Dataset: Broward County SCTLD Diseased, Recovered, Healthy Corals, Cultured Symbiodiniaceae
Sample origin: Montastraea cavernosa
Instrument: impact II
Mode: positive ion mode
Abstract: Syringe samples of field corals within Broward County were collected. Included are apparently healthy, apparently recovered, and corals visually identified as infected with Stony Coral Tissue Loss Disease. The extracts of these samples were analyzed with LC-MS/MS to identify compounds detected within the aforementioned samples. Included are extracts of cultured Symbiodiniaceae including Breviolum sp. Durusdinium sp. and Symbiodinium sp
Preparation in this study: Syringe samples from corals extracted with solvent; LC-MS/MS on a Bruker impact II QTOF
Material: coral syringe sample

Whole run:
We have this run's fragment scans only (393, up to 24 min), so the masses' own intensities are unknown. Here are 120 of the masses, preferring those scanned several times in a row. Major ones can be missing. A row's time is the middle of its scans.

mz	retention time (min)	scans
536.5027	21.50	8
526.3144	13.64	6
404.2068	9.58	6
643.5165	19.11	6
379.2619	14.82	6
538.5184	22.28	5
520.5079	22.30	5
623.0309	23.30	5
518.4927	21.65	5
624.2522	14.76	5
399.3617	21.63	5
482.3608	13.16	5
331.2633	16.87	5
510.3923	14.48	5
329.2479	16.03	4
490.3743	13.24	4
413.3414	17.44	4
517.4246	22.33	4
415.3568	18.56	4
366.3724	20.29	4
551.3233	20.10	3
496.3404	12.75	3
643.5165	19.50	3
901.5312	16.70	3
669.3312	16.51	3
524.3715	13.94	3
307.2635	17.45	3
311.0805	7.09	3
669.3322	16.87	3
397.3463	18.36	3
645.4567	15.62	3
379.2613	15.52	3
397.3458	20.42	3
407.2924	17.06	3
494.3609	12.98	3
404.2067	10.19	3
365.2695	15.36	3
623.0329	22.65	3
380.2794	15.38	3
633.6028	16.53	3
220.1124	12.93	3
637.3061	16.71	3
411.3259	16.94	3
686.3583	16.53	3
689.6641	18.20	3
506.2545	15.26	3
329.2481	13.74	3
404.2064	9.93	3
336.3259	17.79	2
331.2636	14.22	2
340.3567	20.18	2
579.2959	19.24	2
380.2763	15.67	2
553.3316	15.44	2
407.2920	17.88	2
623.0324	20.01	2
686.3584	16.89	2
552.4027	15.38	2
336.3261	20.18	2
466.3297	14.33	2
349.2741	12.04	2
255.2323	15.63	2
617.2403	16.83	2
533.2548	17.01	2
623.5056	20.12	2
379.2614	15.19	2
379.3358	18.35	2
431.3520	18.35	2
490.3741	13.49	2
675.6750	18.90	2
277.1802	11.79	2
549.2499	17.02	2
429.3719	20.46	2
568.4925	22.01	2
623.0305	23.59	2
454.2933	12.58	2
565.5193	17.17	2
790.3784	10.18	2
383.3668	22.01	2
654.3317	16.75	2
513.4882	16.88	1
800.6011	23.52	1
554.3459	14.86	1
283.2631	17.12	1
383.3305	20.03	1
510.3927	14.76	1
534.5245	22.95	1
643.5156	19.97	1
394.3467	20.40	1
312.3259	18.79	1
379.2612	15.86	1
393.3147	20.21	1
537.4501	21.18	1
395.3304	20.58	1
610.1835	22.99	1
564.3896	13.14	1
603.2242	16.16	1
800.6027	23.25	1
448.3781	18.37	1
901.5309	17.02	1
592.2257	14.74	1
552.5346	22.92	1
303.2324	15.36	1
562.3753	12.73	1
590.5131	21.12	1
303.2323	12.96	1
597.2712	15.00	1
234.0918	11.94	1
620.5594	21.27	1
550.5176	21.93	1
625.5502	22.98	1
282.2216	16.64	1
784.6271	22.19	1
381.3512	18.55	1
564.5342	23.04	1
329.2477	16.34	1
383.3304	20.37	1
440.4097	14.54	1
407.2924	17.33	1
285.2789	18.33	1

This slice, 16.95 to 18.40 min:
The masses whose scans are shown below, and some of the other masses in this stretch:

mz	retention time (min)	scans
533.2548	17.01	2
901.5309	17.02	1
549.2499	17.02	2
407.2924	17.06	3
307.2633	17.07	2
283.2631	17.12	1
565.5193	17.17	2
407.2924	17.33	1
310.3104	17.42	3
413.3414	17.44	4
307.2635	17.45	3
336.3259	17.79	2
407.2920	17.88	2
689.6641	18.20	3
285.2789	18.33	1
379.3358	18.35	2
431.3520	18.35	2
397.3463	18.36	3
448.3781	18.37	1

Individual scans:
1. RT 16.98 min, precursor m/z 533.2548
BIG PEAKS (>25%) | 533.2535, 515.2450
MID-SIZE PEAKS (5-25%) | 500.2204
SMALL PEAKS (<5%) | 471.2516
Likely formula C33H32N4O3 ([M+H]+, ion C33H33N4O3+). Confidence 0.80.
Assigned peaks: 471.2516: C32H31N4+ (CH2O3 lost) | 500.2204: C32H28N4O2+• | 515.2450: C33H31N4O2+ (H2O lost) | 533.2535: C33H33N4O3+ precursor

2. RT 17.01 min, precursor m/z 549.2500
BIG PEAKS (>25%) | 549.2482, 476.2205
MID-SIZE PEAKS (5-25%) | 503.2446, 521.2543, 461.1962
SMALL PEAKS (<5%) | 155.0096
Losses from the precursor: CO to 521.2543, CH2O2 to 503.2446. Formula candidates: C23H42NaO13+, score 0.26.

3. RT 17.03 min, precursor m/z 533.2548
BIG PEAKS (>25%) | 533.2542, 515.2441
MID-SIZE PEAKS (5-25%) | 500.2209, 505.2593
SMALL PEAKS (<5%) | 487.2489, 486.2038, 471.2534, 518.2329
Likely formula C33H32N4O3 ([M+H]+, ion C33H33N4O3+). Confidence 0.80.
Assigned peaks: 471.2534: C32H31N4+ (CH2O3 lost) | 487.2489: C32H31N4O+ (CH2O2 lost) | 500.2209: C32H28N4O2+• | 505.2593: C32H33N4O2+ (CO lost) | 515.2441: C33H31N4O2+ (H2O lost) | 533.2542: C33H33N4O3+ precursor

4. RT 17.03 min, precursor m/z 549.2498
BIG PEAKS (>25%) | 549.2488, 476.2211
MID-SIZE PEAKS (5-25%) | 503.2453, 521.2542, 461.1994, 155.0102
Losses from the precursor: CO to 521.2542, CH2O2 to 503.2453. Formula candidates: C23H42NaO13+, score 0.25.

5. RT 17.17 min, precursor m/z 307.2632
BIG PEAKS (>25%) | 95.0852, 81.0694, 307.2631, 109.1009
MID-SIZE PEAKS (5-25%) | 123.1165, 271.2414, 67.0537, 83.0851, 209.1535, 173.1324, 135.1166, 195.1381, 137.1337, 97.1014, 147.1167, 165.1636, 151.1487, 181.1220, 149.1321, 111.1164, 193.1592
Likely formula C20H34O2 ([M+H]+, ion C20H35O2+). Confidence 0.80.
Assigned peaks: 67.0537: C5H7+ | 81.0694: C6H9+ | 83.0851: C6H11+ | 95.0852: C7H11+ | 97.1014: C7H13+ | 109.1009: C8H13+ | 111.1164: C8H15+ | 123.1165: C9H15+ | 135.1166: C10H15+ | 147.1167: C11H15+ | 149.1321: C11H17+ | 151.1487: C11H19+ | 165.1636: C12H21+ | 181.1220: C11H17O2+ | 193.1592: C13H21O+ | 195.1381: C12H19O2+ | 209.1535: C13H21O2+ (C7H14 lost) | 271.2414: C20H31+ (2 H2O lost) | 307.2631: C20H35O2+ precursor

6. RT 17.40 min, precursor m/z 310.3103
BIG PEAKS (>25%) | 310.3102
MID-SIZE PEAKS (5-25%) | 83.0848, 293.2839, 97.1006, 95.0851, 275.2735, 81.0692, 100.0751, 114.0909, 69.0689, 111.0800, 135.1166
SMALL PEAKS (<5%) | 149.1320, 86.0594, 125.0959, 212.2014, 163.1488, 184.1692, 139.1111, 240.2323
Likely formula C20H39NO ([M+H]+, ion C20H40NO+). Confidence 0.83.
Assigned peaks: 69.0689: C5H9+ | 81.0692: C6H9+ | 83.0848: C6H11+ | 86.0594: C4H8NO+ | 95.0851: C7H11+ | 97.1006: C7H13+ | 100.0751: C5H10NO+ | 111.0800: C7H11O+ | 114.0909: C6H12NO+ | 125.0959: C8H13O+ | 135.1166: C10H15+ | 139.1111: C9H15O+ | 149.1320: C11H17+ | 163.1488: C12H19+ | 184.1692: C11H22NO+ | 212.2014: C13H26NO+ (C7H14 lost) | 240.2323: C15H30NO+ (C5H10 lost) | 275.2735: C20H35+ (H2O + NH3 lost) | 293.2839: C20H37O+ (NH3 lost) | 310.3102: C20H40NO+ precursor

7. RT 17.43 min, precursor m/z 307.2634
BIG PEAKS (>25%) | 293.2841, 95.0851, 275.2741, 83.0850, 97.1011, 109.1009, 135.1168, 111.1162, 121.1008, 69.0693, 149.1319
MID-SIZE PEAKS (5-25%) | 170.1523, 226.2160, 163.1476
Composition C20H35O2+; not identified further. Confidence 1.00.
Assigned peaks: 69.0693: C5H9+ | 83.0850: C6H11+ | 95.0851: C7H11+ | 97.1011: C7H13+ | 109.1009: C8H13+ | 111.1162: C8H15+ | 121.1008: C9H13+ | 135.1168: C10H15+ | 149.1319: C11H17+ | 163.1476: C12H19+

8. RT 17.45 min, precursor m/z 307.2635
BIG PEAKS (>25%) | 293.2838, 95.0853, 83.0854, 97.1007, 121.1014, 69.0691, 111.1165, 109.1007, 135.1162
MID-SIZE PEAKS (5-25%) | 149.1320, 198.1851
Composition C20H35O2+; not identified further. Confidence 1.00.
Assigned peaks: 69.0691: C5H9+ | 83.0854: C6H11+ | 95.0853: C7H11+ | 97.1007: C7H13+ | 109.1007: C8H13+ | 111.1165: C8H15+ | 121.1014: C9H13+ | 135.1162: C10H15+ | 149.1320: C11H17+

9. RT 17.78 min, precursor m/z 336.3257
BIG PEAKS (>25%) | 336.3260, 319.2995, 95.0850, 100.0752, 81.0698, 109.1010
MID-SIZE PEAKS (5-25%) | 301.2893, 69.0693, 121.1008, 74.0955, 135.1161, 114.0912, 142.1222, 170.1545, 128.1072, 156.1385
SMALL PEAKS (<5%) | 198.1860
A weak lead: FA 22:2 amide, C22H41NO, [M+H]+. Confidence 0.61.
Assigned peaks: 69.0693: C5H9+ | 74.0955: C4H12N+ | 81.0698: C6H9+ | 95.0850: C7H11+ | 100.0752: C5H10NO+ | 109.1010: C8H13+ | 114.0912: C6H12NO+ | 121.1008: C9H13+ | 128.1072: C7H14NO+ | 135.1161: C10H15+ | 142.1222: C8H16NO+ | 156.1385: C9H18NO+ | 170.1545: C10H20NO+ | 198.1860: C12H24NO+ | 301.2893: C22H37+ (H2O + NH3 lost) | 319.2995: C22H39O+ (NH3 lost) | 336.3260: C22H42NO+ precursor

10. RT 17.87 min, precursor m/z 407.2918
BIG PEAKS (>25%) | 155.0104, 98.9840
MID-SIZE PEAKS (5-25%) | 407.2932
Likely formula C21H43O5P ([M+H]+, ion C21H44O5P+). Confidence 0.93. Likely class: Organic phosphoric acids and derivatives.
Structure candidates for C21H43O5P [M+H]+, most likely first: 13% CCCCCCCCCCCCCCCCCCOCC1COP(=O)(O)O1 | 5% CCCCCCCCCCCCCCCCCCOP1(=O)OCC(CO)O1 (in silico) | 82% none of these
Assigned peaks: 98.9840: H4O4P+ | 155.0104: C3H8O5P+ | 407.2932: C21H44O5P+ precursor

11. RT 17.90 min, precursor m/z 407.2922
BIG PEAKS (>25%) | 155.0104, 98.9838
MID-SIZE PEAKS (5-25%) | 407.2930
Likely formula C21H43O5P ([M+H]+, ion C21H44O5P+). Confidence 0.71.
Structure candidates for C21H43O5P [M+H]+, most likely first: 23% 1-octadecoxyprop-1-enyl dihydrogen phosphate, CC=C(OCCCCCCCCCCCCCCCCCC)OP(=O)(O)O | 5% ethyl 2-dioctoxyphosphorylpropanoate, CCCCCCCCOP(=O)(OCCCCCCCC)C(C)C(=O)OCC | 72% none of these
Assigned peaks: 98.9838: H4O4P+ | 155.0104: C3H8O5P+ | 407.2930: C21H44O5P+ precursor

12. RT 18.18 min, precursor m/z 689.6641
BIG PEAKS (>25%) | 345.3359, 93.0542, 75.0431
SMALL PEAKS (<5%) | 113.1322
Possibly a dimer of the ion at 345.3359. By mass alone: 93.0542 C3H9O3+, 75.0431 C3H7O2+. Formula candidates: C46H86N2Na+, score 0.16.

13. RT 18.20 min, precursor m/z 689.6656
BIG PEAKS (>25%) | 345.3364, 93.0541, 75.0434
Possibly a dimer of the ion at 345.3364. By mass alone: 93.0541 C3H9O3+, 75.0434 C3H7O2+.

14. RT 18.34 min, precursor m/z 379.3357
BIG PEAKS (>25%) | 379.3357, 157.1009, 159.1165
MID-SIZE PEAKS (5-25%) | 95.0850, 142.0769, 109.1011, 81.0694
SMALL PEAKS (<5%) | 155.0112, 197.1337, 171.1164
Best ion formula, uncertain: C28H43+. Confidence 0.77.
Structure candidates, most likely first: 7% Cc1c2c(cc3c1CCC1(C)C3CCC1C(C)CCC(C)C(C)C)CC(O)CC2 as [M+H-H2O]+ | 6% Cc1c2c(cc3c1CCC1(C)C3CCC1C(C)CCC(C)C(C)C)CCC=C2 as [M+H]+ | 87% none of these
Assigned peaks: 81.0694: C6H9+ | 95.0850: C7H11+ | 109.1011: C8H13+ | 157.1009: C12H13+ | 159.1165: C12H15+ | 171.1164: C13H15+ | 379.3357: C28H43+ precursor

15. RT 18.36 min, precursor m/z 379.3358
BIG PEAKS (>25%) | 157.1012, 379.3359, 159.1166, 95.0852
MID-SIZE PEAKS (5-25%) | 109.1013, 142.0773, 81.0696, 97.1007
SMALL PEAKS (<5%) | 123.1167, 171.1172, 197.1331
Best ion formula, uncertain: C28H43+. Confidence 0.77.
Assigned peaks: 81.0696: C6H9+ | 95.0852: C7H11+ | 97.1007: C7H13+ | 109.1013: C8H13+ | 123.1167: C9H15+ | 157.1012: C12H13+ | 159.1166: C12H15+ | 171.1172: C13H15+ | 197.1331: C15H17+ | 379.3359: C28H43+ precursor

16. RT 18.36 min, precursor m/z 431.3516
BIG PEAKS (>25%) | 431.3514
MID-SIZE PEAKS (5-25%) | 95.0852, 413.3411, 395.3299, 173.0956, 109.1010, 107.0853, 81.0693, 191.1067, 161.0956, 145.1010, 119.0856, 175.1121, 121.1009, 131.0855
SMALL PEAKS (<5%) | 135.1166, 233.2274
Composition C28H47O3+; not identified further. Confidence 1.00. Likely class: Steroids and steroid derivatives.
Assigned peaks: 81.0693: C6H9+ | 95.0852: C7H11+ | 107.0853: C8H11+ | 109.1010: C8H13+ | 119.0856: C9H11+ | 121.1009: C9H13+ | 131.0855: C10H11+ | 135.1166: C10H15+ | 145.1010: C11H13+ | 161.0956: C11H13O+ | 173.0956: C12H13O+ | 175.1121: C12H15O+ | 191.1067: C12H15O2+ | 233.2274: C17H29+ | 395.3299: C28H43O+ (2 H2O lost) | 413.3411: C28H45O2+ (H2O lost) | 431.3514: C28H47O3+ precursor

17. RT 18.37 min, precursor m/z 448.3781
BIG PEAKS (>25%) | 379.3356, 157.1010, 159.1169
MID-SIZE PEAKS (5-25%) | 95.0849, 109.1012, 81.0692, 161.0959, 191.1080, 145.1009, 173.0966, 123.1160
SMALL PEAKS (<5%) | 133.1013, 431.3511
Best ion formula, uncertain: C28H50NO3+. Confidence 0.82. Likely class: Steroids and steroid derivatives.
Assigned peaks: 81.0692: C6H9+ | 95.0849: C7H11+ | 109.1012: C8H13+ | 123.1160: C9H15+ | 133.1013: C10H13+ | 145.1009: C11H13+ | 157.1010: C12H13+ | 159.1169: C12H15+ | 161.0959: C11H13O+ | 173.0966: C12H13O+ | 431.3511: C28H47O3+ (NH3 lost)

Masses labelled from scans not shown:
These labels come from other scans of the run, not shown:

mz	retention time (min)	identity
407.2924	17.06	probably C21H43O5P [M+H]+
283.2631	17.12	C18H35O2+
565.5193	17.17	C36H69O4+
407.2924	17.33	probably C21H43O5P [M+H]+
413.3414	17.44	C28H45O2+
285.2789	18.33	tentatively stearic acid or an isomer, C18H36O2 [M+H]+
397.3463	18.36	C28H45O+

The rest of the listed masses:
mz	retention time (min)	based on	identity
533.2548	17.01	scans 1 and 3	probably C33H32N4O3 [M+H]+
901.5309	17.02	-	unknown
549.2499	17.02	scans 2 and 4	unknown
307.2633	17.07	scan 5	probably C20H34O2 [M+H]+
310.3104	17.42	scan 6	probably C20H39NO [M+H]+
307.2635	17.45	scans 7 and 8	C20H35O2+
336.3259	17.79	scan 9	tentatively FA 22:2 amide, C22H41NO [M+H]+, usually a lab contaminant
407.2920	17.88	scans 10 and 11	probably C21H43O5P [M+H]+
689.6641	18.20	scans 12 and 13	unknown
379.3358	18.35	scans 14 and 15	tentatively C28H43+
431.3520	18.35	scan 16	C28H47O3+
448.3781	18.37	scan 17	tentatively C28H50NO3+